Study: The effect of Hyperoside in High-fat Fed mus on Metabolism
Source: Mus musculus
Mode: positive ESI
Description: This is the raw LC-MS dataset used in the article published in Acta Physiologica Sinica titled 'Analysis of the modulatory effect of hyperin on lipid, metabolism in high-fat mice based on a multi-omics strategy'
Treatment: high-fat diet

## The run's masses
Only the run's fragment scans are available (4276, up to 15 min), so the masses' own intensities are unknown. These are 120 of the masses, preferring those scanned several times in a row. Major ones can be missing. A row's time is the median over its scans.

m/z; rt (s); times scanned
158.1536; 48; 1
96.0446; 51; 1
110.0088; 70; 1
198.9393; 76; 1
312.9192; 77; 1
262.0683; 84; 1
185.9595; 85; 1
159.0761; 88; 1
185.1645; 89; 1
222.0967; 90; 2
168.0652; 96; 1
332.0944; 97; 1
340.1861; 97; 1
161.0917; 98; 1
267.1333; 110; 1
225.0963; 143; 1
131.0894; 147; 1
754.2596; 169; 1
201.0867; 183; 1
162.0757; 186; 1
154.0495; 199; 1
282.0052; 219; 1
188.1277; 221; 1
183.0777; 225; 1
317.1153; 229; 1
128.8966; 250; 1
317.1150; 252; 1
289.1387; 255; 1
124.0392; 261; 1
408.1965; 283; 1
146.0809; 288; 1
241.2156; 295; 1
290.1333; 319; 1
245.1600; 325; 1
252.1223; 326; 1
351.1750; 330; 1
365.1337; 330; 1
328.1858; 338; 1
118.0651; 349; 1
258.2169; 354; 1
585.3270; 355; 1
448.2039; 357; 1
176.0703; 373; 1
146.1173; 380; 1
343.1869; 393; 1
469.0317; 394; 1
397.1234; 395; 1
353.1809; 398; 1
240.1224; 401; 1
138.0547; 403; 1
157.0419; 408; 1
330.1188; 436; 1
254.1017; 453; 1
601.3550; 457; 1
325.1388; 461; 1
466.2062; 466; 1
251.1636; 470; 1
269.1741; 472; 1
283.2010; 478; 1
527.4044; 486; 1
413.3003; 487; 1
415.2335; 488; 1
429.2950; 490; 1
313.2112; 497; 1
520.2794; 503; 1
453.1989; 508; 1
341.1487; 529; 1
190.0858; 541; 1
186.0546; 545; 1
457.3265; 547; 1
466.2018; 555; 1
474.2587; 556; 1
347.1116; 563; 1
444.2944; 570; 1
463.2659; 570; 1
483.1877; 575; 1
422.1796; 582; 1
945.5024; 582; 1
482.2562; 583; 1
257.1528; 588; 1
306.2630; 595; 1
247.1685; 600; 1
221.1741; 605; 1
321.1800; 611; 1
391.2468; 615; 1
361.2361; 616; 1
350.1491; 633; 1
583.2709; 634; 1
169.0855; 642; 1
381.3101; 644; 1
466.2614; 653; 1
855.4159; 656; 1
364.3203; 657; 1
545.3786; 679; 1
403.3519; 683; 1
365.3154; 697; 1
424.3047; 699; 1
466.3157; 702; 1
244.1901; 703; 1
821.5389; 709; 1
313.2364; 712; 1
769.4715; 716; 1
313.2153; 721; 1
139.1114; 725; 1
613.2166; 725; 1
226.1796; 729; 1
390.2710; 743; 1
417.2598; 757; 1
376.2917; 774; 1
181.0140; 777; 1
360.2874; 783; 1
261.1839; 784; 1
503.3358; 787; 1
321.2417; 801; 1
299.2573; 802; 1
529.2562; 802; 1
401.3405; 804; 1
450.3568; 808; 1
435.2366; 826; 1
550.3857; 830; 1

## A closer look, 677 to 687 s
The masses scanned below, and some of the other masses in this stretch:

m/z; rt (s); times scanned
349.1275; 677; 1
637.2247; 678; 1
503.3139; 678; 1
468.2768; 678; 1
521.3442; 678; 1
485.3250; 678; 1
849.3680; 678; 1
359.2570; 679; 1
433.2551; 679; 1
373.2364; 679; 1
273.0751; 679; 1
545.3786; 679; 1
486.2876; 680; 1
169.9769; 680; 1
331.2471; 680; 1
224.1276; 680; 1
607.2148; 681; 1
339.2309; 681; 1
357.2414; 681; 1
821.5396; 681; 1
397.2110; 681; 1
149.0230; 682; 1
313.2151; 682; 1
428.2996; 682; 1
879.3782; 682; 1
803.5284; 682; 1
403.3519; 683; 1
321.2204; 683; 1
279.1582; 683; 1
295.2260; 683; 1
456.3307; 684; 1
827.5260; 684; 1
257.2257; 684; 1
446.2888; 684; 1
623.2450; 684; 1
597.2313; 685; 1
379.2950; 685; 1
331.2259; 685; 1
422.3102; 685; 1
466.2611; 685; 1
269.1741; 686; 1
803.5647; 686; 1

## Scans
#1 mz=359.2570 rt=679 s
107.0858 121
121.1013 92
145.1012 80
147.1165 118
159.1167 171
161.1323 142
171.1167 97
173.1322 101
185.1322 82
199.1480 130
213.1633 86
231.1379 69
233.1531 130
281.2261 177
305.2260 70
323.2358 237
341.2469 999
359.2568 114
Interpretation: Composition C23H35O3+; not identified further. Confidence 1.00. Likely class: Steroids and steroid derivatives.
Assigned peaks: m/z 359.2568 precursor | m/z 341.2469 C23H33O2+ loss of H2O | m/z 305.2260 C23H29+ loss of 3 H2O | m/z 281.2261 C21H29+ loss of C2H6O3 | m/z 233.1531 C15H21O2+ | m/z 231.1379 C15H19O2+ | m/z 213.1633 C16H21+ | m/z 199.1480 C15H19+ | m/z 185.1322 C14H17+ | m/z 173.1322 C13H17+ | m/z 171.1167 C13H15+ | m/z 161.1323 C12H17+ | m/z 159.1167 C12H15+ | m/z 147.1165 C11H15+ | m/z 145.1012 C11H13+ | m/z 121.1013 C9H13+ | m/z 107.0858 C8H11+

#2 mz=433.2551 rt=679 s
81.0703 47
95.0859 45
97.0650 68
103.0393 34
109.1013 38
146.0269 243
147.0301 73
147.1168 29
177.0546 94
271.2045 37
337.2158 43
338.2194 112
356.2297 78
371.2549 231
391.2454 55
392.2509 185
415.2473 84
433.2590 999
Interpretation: Losses from the precursor: C2H2O to 391.2454. By mass alone: 147.1168 C11H15+, 109.1013 C8H13+, 103.0393 C4H7O3+, 97.0650 C6H9O+, 95.0859 C7H11+, 81.0703 C6H9+. Formula: undetermined. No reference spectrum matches.

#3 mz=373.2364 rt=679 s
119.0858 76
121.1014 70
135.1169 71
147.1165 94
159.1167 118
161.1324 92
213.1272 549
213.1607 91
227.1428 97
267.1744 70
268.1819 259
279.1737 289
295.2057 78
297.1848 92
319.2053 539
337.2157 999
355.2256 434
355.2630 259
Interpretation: [M+H]+ of C23H32O4; best candidate, uncertain: Prorenoate, CC12CCC(=O)C=C1C1CC1C1C2CCC2(C)C1CCC2(O)CCC(=O)O. Confidence 0.66.
Ranked candidates for C23H32O4 [M+H]+: 0.66 Prorenoate, CC12CCC(=O)C=C1C1CC1C1C2CCC2(C)C1CCC2(O)CCC(=O)O | 0.05 CC(CC(=O)O)C1CCC2C3C(=O)CC4=CC(=O)CCC4(C)C3CCC12C | 0.04 CC12CCC3C(C(CCCC(=O)O)CC4=CC(=O)CCC43C)C1CCC2=O | 0.25 not listed
Assigned peaks: m/z 355.2256 C23H31O3+ loss of H2O | m/z 337.2157 C23H29O2+ loss of 2 H2O | m/z 319.2053 C23H27O+ loss of 3 H2O | m/z 297.1848 C20H25O2+ loss of C3H8O2 | m/z 295.2057 C21H27O+ loss of C2H6O3 | m/z 279.1737 C20H23O+ | m/z 268.1819 C19H24O+• | m/z 267.1744 C19H23O+ | m/z 227.1428 C16H19O+ | m/z 213.1272 C15H17O+ | m/z 161.1324 C12H17+ | m/z 159.1167 C12H15+ | m/z 147.1165 C11H15+ | m/z 135.1169 C10H15+ | m/z 121.1014 C9H13+ | m/z 119.0858 C9H11+

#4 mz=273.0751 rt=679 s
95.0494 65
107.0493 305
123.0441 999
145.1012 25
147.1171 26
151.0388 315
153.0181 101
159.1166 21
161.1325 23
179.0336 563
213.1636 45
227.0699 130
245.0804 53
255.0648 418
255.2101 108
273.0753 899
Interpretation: [M+H]+ of C15H12O5; best candidate, uncertain: BIDD:ER0071, O=C1c2c(O)cc(O)cc2OCC1c1ccc(O)cc1. Confidence 0.52. Likely class: Isoflavonoids.
Ranked candidates for C15H12O5 [M+H]+: 0.52 BIDD:ER0071, O=C1c2c(O)cc(O)cc2OCC1c1ccc(O)cc1 | 0.18 6-Hydroxydihydrodaidzein, O=C1c2cc(O)c(O)cc2OCC1c1ccc(O)cc1 | 0.05 8-Hydroxydihydrodaidzein, O=C1c2ccc(O)c(O)c2OCC1c1ccc(O)cc1 | 0.04 7,8-dihydroxy-3-(4-hydroxyphenyl)-3,4-dihydrochromen-2-one, O=C1Oc2c(ccc(O)c2O)CC1c1ccc(O)cc1 | 0.21 not listed
Assigned peaks: m/z 273.0753 precursor | m/z 255.0648 C15H11O4+ loss of H2O | m/z 245.0804 C14H13O4+ loss of CO | m/z 227.0699 C14H11O3+ loss of CH2O2 | m/z 179.0336 C9H7O4+ loss of C6H6O | m/z 153.0181 C7H5O4+ | m/z 151.0388 C8H7O3+ | m/z 123.0441 C7H7O2+ | m/z 107.0493 C7H7O+ | m/z 95.0494 C6H7O+

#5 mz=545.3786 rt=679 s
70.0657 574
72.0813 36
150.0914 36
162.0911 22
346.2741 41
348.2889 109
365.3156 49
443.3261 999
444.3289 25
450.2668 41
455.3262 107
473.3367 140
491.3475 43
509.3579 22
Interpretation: Ion C28H53N2O8+, likely [M+H]+ of C28H52N2O8; structure open. Confidence 0.82.
Assigned peaks: m/z 491.3475 C28H47N2O5+ loss of 3 H2O | m/z 473.3367 C28H45N2O4+ | m/z 455.3262 C28H43N2O3+ | m/z 443.3261 C27H43N2O3+ | m/z 365.3156 C22H41N2O2+ | m/z 348.2889 C22H38NO2+ | m/z 70.0657 C4H8N+

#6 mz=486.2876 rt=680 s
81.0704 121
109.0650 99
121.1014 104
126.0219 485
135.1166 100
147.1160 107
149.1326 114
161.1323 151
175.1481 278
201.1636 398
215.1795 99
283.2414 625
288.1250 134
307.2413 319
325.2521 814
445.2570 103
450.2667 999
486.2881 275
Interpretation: [M+H]+ of C25H43NO6S; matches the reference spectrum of C12(C)CCC3C(C(O)CC4CC(O)CCC43C)C1CCC2C(C)CC(=O)NCCS(=O)(=O)O. A positional isomer or stereoisomer could give the same spectrum.
Assigned peaks: m/z 486.2881 precursor | m/z 450.2667 C25H40NO4S+ loss of 2 H2O | m/z 325.2521 C23H33O+ | m/z 307.2413 C23H31+ | m/z 283.2414 C21H31+ | m/z 215.1795 C16H23+ | m/z 201.1636 C15H21+ | m/z 175.1481 C13H19+ | m/z 161.1323 C12H17+ | m/z 149.1326 C11H17+ | m/z 147.1160 C11H15+ | m/z 135.1166 C10H15+ | m/z 126.0219 C2H8NO3S+ | m/z 121.1014 C9H13+

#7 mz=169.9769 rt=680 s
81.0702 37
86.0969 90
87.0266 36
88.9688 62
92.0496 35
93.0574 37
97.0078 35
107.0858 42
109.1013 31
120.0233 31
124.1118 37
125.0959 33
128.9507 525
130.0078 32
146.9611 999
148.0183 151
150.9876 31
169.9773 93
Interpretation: Likely inorganic or metal-containing ion. Confidence 0.80.

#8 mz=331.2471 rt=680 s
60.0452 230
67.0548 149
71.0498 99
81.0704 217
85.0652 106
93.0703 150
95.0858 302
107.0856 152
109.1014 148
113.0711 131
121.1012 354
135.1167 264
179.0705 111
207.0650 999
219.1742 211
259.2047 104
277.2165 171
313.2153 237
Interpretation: Ion C18H35O5+, likely [M+H]+ of C18H34O5; structure open. Confidence 1.00.
Assigned peaks: m/z 277.2165 C18H29O2+ loss of 3 H2O | m/z 259.2047 C18H27O+ | m/z 219.1742 C15H23O+ | m/z 135.1167 C10H15+ | m/z 121.1012 C9H13+ | m/z 109.1014 C8H13+ | m/z 107.0856 C8H11+ | m/z 95.0858 C7H11+ | m/z 93.0703 C7H9+ | m/z 85.0652 C5H9O+ | m/z 81.0704 C6H9+ | m/z 71.0498 C4H7O+ | m/z 67.0548 C5H7+

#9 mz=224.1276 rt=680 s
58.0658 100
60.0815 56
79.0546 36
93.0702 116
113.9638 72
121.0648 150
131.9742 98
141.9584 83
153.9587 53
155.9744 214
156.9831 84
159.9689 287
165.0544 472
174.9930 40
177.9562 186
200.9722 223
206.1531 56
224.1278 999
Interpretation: Best ion formula, uncertain: C12H18NO3+.

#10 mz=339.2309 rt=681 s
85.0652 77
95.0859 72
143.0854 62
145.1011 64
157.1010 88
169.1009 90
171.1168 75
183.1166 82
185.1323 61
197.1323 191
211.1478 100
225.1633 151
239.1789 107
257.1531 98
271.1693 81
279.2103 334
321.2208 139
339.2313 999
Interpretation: Composition C23H31O2+; not identified further. Confidence 0.99. Likely class: Steroids and steroid derivatives.
Assigned peaks: m/z 339.2313 precursor | m/z 321.2208 C23H29O+ loss of H2O | m/z 279.2103 C21H27+ loss of C2H4O2 | m/z 271.1693 C18H23O2+ loss of C5H8 | m/z 257.1531 C17H21O2+ loss of C6H10 | m/z 239.1789 C18H23+ | m/z 225.1633 C17H21+ | m/z 211.1478 C16H19+ | m/z 197.1323 C15H17+ | m/z 185.1323 C14H17+ | m/z 183.1166 C14H15+ | m/z 171.1168 C13H15+ | m/z 169.1009 C13H13+ | m/z 157.1010 C12H13+ | m/z 145.1011 C11H13+ | m/z 143.0854 C11H11+ | m/z 95.0859 C7H11+ | m/z 85.0652 C5H9O+

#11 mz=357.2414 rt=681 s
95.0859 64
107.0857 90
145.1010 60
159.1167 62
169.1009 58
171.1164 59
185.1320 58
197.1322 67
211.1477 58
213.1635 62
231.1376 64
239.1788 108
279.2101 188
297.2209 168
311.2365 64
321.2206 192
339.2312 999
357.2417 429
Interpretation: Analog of 9-acetyl-17-hydroxy-10,14-dimethyl-20-oxahexacyclo[11.9.0.0<2,10>.0<4,9>.0<14, 19>.0<19,21>]docosane (CC(=O)C12CCCCC1CC1C3CC4OC45CC(O)CCC5(C)C3CCC12C); mass difference -30.0470, -C2H6. (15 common, 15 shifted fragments) Likely C23H32O3, observed as [M+H]+. The scaffold is a hypothesis.
Assigned peaks: m/z 357.2417 precursor | m/z 339.2312 C23H31O2+ loss of H2O | m/z 321.2206 C23H29O+ loss of 2 H2O | m/z 311.2365 C22H31O+ loss of CH2O2 | m/z 297.2209 C21H29O+ loss of C2H4O2 | m/z 279.2101 C21H27+ loss of C2H6O3 | m/z 213.1635 C16H21+ | m/z 211.1477 C16H19+ | m/z 197.1322 C15H17+ | m/z 185.1320 C14H17+ | m/z 171.1164 C13H15+ | m/z 169.1009 C13H13+ | m/z 159.1167 C12H15+ | m/z 145.1010 C11H13+ | m/z 107.0857 C8H11+ | m/z 95.0859 C7H11+

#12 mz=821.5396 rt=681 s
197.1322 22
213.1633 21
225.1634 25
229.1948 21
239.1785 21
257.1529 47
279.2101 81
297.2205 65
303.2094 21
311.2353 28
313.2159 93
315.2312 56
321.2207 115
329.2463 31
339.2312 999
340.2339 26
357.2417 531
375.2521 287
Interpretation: Composition C46H77O12+; not identified further. Confidence 0.94. Likely class: Steroids and steroid derivatives.
Assigned peaks: m/z 375.2521 C23H35O4+ | m/z 357.2417 C23H33O3+ | m/z 339.2312 C23H31O2+ | m/z 321.2207 C23H29O+ | m/z 315.2312 C21H31O2+ | m/z 313.2159 C21H29O2+ | m/z 297.2205 C21H29O+ | m/z 279.2101 C21H27+ | m/z 257.1529 C17H21O2+

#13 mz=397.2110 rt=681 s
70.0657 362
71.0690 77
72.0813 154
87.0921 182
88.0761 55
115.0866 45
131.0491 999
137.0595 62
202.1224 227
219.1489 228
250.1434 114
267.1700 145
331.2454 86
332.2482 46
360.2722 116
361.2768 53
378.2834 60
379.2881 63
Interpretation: Ion C23H29N2O4+, likely [M+H]+ of C23H28N2O4; structure open. Confidence 0.84.
Ranked candidates for C23H28N2O4 [M+H]+: 0.16 COc1cc(CCC(=O)NCCCCNC(=O)C=Cc2ccccc2)ccc1O (in silico) | 0.84 not listed
Assigned peaks: m/z 267.1700 C14H23N2O3+ | m/z 250.1434 C14H20NO3+ | m/z 219.1489 C13H19N2O+ | m/z 202.1224 C13H16NO+ | m/z 137.0595 C8H9O2+ | m/z 131.0491 C9H7O+ | m/z 115.0866 C5H11N2O+ | m/z 88.0761 C4H10NO+ | m/z 87.0921 C4H11N2+ | m/z 72.0813 C4H10N+ | m/z 70.0657 C4H8N+

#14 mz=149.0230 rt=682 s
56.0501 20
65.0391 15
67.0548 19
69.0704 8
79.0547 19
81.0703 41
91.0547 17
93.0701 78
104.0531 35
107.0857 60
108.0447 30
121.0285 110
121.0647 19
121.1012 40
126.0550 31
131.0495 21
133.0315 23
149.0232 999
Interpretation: Composition C8H5O3+; not identified further. Possibly formed in the source.

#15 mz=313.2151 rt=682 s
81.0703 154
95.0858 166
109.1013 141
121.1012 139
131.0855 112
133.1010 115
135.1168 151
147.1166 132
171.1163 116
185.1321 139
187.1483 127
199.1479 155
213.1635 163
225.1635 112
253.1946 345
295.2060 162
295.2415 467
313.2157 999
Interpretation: Composition C21H29O2+; not identified further. Confidence 1.00.
Assigned peaks: m/z 313.2157 precursor | m/z 295.2060 C21H27O+ loss of H2O | m/z 253.1946 C19H25+ loss of C2H4O2 | m/z 225.1635 C17H21+ loss of C4H8O2 | m/z 213.1635 C16H21+ | m/z 199.1479 C15H19+ | m/z 187.1483 C14H19+ | m/z 185.1321 C14H17+ | m/z 171.1163 C13H15+ | m/z 147.1166 C11H15+ | m/z 135.1168 C10H15+ | m/z 133.1010 C10H13+ | m/z 131.0855 C10H11+ | m/z 121.1012 C9H13+ | m/z 109.1013 C8H13+ | m/z 95.0858 C7H11+ | m/z 81.0703 C6H9+

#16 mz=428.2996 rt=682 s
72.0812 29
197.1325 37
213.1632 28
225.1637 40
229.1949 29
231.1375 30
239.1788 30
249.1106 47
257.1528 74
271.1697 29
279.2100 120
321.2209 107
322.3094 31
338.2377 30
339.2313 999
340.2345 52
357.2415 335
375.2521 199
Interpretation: Ion C23H42NO6+, likely [M+NH4]+ of C23H38O6; structure open. Confidence 0.94. Likely class: Steroids and steroid derivatives.
Assigned peaks: m/z 375.2521 C23H35O4+ loss of 2 H2O + NH3 | m/z 357.2415 C23H33O3+ | m/z 339.2313 C23H31O2+ | m/z 279.2100 C21H27+

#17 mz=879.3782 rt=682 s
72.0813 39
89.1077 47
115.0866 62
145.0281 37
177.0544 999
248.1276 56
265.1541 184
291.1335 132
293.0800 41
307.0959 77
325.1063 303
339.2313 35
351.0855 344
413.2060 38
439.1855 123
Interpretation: Best ion formula, uncertain: C48H55N4O12+. Confidence 0.89.
Assigned peaks: m/z 439.1855 C24H27N2O6+ | m/z 351.0855 C20H15O6+ | m/z 325.1063 C19H17O5+ | m/z 307.0959 C19H15O4+ | m/z 293.0800 C18H13O4+ | m/z 291.1335 C15H19N2O4+ | m/z 265.1541 C14H21N2O3+ | m/z 248.1276 C14H18NO3+ | m/z 177.0544 C10H9O3+ | m/z 115.0866 C5H11N2O+ | m/z 89.1077 C4H13N2+

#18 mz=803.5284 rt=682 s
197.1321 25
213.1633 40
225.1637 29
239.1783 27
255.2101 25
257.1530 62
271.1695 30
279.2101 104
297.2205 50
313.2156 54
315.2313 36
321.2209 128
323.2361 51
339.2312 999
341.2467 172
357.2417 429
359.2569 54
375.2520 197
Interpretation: Best ion formula, uncertain: C46H75O11+. Another ion of the same compound would help confirm this. Confidence 0.86.
Assigned peaks: m/z 375.2520 C23H35O4+ | m/z 357.2417 C23H33O3+ | m/z 341.2467 C23H33O2+ | m/z 339.2312 C23H31O2+ | m/z 323.2361 C23H31O+ | m/z 321.2209 C23H29O+ | m/z 313.2156 C21H29O2+ | m/z 297.2205 C21H29O+ | m/z 279.2101 C21H27+ | m/z 257.1530 C17H21O2+ | m/z 213.1633 C16H21+

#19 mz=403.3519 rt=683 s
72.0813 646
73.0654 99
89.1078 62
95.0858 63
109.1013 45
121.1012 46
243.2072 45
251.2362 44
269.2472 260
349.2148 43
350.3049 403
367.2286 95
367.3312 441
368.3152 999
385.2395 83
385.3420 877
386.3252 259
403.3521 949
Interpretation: Losses from the precursor: NH3 to 386.3252, H2O to 385.3420, H2O + NH3 to 368.3152, 2 H2O to 367.3312. By mass alone: 95.0858 C7H11+, 89.1078 C4H13N2+. Formula: undetermined. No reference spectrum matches.

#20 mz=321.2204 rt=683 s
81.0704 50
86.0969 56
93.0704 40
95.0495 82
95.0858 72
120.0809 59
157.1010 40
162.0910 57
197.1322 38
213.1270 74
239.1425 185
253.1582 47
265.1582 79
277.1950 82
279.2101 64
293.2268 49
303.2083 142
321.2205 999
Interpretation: Losses from the precursor: CO to 293.2268, C2H2O to 279.2101, C4H8 to 265.1582, C5H8 to 253.1582. By mass alone: 157.1010 C12H13+, 120.0809 C8H10N+, 95.0858 C7H11+, 95.0495 C6H7O+, 86.0969 C5H12N+. Often a marker: 120.0809 (phenylalanine immonium), 86.0969 (leucine or isoleucine immonium); isomers are possible. Formula: undetermined. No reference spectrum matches.

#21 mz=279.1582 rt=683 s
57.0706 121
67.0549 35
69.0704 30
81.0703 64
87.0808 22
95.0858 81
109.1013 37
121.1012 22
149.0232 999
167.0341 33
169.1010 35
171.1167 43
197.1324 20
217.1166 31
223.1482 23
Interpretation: Ion C16H23O4+, likely [M+H]+ of C16H22O4; structure open. Confidence 0.97. Likely class: Benzene and substituted derivatives.
Assigned peaks: m/z 171.1167 C13H15+ | m/z 149.0232 C8H5O3+ | m/z 95.0858 C7H11+ | m/z 81.0703 C6H9+ | m/z 57.0706 C4H9+

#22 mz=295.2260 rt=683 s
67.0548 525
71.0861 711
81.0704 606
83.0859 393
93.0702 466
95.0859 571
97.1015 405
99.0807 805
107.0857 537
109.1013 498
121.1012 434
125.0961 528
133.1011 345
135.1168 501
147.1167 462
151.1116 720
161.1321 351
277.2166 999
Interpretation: Composition C18H31O3+; not identified further. Confidence 1.00.
Assigned peaks: m/z 277.2166 C18H29O2+ loss of H2O | m/z 161.1321 C12H17+ | m/z 151.1116 C10H15O+ | m/z 147.1167 C11H15+ | m/z 135.1168 C10H15+ | m/z 133.1011 C10H13+ | m/z 125.0961 C8H13O+ | m/z 121.1012 C9H13+ | m/z 109.1013 C8H13+ | m/z 107.0857 C8H11+ | m/z 99.0807 C6H11O+ | m/z 97.1015 C7H13+ | m/z 95.0859 C7H11+ | m/z 93.0702 C7H9+ | m/z 83.0859 C6H11+ | m/z 81.0704 C6H9+ | m/z 71.0861 C5H11+ | m/z 67.0548 C5H7+

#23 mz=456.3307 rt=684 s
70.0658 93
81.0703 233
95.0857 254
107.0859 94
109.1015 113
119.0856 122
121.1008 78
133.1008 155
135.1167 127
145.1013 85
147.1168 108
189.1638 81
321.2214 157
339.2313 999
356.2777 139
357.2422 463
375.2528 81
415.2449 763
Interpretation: Best ion formula, uncertain: C25H46NO6+. Confidence 0.65.
Assigned peaks: m/z 375.2528 C23H35O4+ | m/z 357.2422 C23H33O3+ | m/z 339.2313 C23H31O2+ | m/z 189.1638 C14H21+ | m/z 147.1168 C11H15+ | m/z 145.1013 C11H13+ | m/z 135.1167 C10H15+ | m/z 133.1008 C10H13+ | m/z 121.1008 C9H13+ | m/z 119.0856 C9H11+ | m/z 109.1015 C8H13+ | m/z 107.0859 C8H11+ | m/z 95.0857 C7H11+ | m/z 81.0703 C6H9+ | m/z 70.0658 C4H8N+

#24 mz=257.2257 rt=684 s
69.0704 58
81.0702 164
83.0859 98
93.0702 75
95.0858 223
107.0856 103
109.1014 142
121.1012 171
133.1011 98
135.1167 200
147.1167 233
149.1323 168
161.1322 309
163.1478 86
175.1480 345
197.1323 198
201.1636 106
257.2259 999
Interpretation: Composition C19H29+; not identified further. Confidence 1.00. Likely class: Steroids and steroid derivatives.
Ranked candidates: 0.08 Androstane-3,17-diol, CC12CCC3C(CCC4CC(O)CCC43C)C1CCC2O as [M+H-2H2O]+ | 0.08 CC12CCCC1C1CC=C3CC(O)CCC3(C)C1CC2 as [M+H-H2O]+ | 0.08 CC12CCCC=C1CCC1C2CCC2(C)C(O)CCC12 as [M+H-H2O]+ | 0.76 not listed
Assigned peaks: m/z 257.2259 precursor | m/z 201.1636 C15H21+ loss of C4H8 | m/z 175.1480 C13H19+ loss of C6H10 | m/z 163.1478 C12H19+ loss of C7H10 | m/z 161.1322 C12H17+ loss of C7H12 | m/z 149.1323 C11H17+ | m/z 147.1167 C11H15+ | m/z 135.1167 C10H15+ | m/z 133.1011 C10H13+ | m/z 121.1012 C9H13+ | m/z 109.1014 C8H13+ | m/z 107.0856 C8H11+ | m/z 95.0858 C7H11+ | m/z 93.0702 C7H9+ | m/z 83.0859 C6H11+ | m/z 81.0702 C6H9+ | m/z 69.0704 C5H9+

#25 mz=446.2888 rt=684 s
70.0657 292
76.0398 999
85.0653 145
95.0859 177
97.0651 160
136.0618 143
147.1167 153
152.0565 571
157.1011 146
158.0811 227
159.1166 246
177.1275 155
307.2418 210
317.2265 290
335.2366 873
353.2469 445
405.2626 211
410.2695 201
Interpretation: Composition C26H40NO5+; not identified further. Confidence 0.99. Likely class: Steroids and steroid derivatives.
Ranked candidates: 0.33 CC(CCC(=O)NCC(=O)O)C1CCC2C3C(=O)C=C4CC(O)CCC4(C)C3CCC12C as [M+H]+ | 0.03 CC(CCC(=O)NCC(=O)O)C1CCC2C3C(=O)C(O)C4CC(O)CCC4(C)C3CCC12C as [M+H-H2O]+ (in silico) | 0.64 not listed
Assigned peaks: m/z 410.2695 C26H36NO3+ loss of 2 H2O | m/z 405.2626 C24H37O5+ loss of C2H3N | m/z 353.2469 C24H33O2+ loss of C2H7NO3 | m/z 335.2366 C24H31O+ | m/z 317.2265 C24H29+ | m/z 307.2418 C23H31+ | m/z 177.1275 C12H17O+ | m/z 159.1166 C12H15+ | m/z 158.0811 C7H12NO3+ | m/z 157.1011 C12H13+ | m/z 147.1167 C11H15+ | m/z 97.0651 C6H9O+ | m/z 95.0859 C7H11+ | m/z 85.0653 C5H9O+ | m/z 76.0398 C2H6NO2+ | m/z 70.0657 C4H8N+

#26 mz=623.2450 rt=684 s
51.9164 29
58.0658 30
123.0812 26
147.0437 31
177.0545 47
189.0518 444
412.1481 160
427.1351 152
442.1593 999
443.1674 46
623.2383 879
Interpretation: Tentative formulas, best first: C32H40NaO11+ 0.63. The first would be C32H40O11 as [M+Na]+. If C32H40NaO11+: assigned product ions: 443.1674 C22H28NaO8+, 427.1351 C21H24NaO8+, 189.0518 C9H10NaO3+, 177.0545 C10H9O3+. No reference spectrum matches.

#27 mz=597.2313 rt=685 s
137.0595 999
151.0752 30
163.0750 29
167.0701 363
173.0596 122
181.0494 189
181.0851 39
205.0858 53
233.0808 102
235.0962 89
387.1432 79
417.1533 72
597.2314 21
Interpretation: Tentative formulas, best first: C32H37O11+ 0.88. The first would be C32H36O11 as [M+H]+. If C32H37O11+: fragments: 417.1533 C22H25O8+, 387.1432 C21H23O7+, 235.0962 C13H15O4+, 233.0808 C13H13O4+, 205.0858 C12H13O3+, 181.0494 C9H9O4+, 173.0596 C11H9O2+, 167.0701 C9H11O3+, 137.0595 C8H9O2+. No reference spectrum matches.

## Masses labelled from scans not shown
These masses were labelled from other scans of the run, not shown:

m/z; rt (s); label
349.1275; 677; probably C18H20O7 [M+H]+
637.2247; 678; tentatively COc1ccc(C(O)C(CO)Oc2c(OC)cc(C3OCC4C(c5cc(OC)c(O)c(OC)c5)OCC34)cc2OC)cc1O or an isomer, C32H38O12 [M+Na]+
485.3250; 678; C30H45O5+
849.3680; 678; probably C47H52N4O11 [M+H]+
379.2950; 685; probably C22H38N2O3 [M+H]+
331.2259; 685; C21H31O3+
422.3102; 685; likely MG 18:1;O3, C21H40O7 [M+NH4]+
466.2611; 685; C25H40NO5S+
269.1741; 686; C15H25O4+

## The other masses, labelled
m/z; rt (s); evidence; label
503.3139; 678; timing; probably [M+NH4]+ of the molecule that gives 486.2876 (C25H43NO6S)
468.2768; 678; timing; probably [M+H-H2O]+ of the molecule that gives 486.2876 (C25H43NO6S)
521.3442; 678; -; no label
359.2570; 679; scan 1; C23H35O3+
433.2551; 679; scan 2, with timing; probably [M+Na]+ of the molecule that gives 428.2996 (C23H38O6)
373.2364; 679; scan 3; tentatively Prorenoate, C23H32O4 [M+H]+
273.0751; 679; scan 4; tentatively BIDD:ER0071, C15H12O5 [M+H]+
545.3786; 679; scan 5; probably C28H52N2O8 [M+H]+
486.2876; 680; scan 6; putatively CC(CC(=O)NCCS(=O)(=O)O)C1CCC2C3C(O)CC4CC(O)CCC4(C)C3CCC12C, C25H43NO6S [M+H]+
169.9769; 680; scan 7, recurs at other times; probably an inorganic or metal-containing ion (perhaps background, or a peak's tail)
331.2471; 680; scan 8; probably C18H34O5 [M+H]+
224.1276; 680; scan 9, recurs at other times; tentatively C12H18NO3+ (perhaps background, or a peak's tail)
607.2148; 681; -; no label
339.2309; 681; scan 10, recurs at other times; C23H31O2+ (perhaps background, or a peak's tail)
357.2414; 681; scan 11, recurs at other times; probably C23H32O3 [M+H]+ (perhaps background, or a peak's tail)
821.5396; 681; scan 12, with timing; probably [2M+H]+ of the molecule that gives 428.2996 (C23H38O6)
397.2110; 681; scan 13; probably C23H28N2O4 [M+H]+
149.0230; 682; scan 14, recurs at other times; probably C8H5O3+ (perhaps background, or a peak's tail)
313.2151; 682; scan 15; C21H29O2+
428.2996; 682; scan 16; probably C23H38O6 [M+NH4]+
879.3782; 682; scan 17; tentatively C48H55N4O12+
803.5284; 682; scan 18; tentatively C46H75O11+
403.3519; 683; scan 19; no label
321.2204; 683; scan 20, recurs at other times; no label (perhaps background, or a peak's tail)
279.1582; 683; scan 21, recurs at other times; probably C16H22O4 [M+H]+ (perhaps background, or a peak's tail)
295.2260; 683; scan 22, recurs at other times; C18H31O3+ (perhaps background, or a peak's tail)
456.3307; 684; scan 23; tentatively C25H46NO6+
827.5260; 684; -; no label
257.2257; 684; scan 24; C19H29+
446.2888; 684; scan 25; C26H40NO5+
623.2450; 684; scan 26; no label
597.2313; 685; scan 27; no label
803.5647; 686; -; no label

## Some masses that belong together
- At 680 s, 3 masses probably come from one molecule, putatively CC(CC(=O)NCCS(=O)(=O)O)C1CCC2C3C(O)CC4CC(O)CCC4(C)C3CCC12C (C25H43NO6S): 486.2876 [M+H]+, 503.3139 [M+NH4]+ and 468.2768 [M+H-H2O]+.
- At 682 s, 3 masses probably come from one molecule, C23H38O6: 428.2996 [M+NH4]+, 433.2551 [M+Na]+ and 821.5396 [2M+H]+.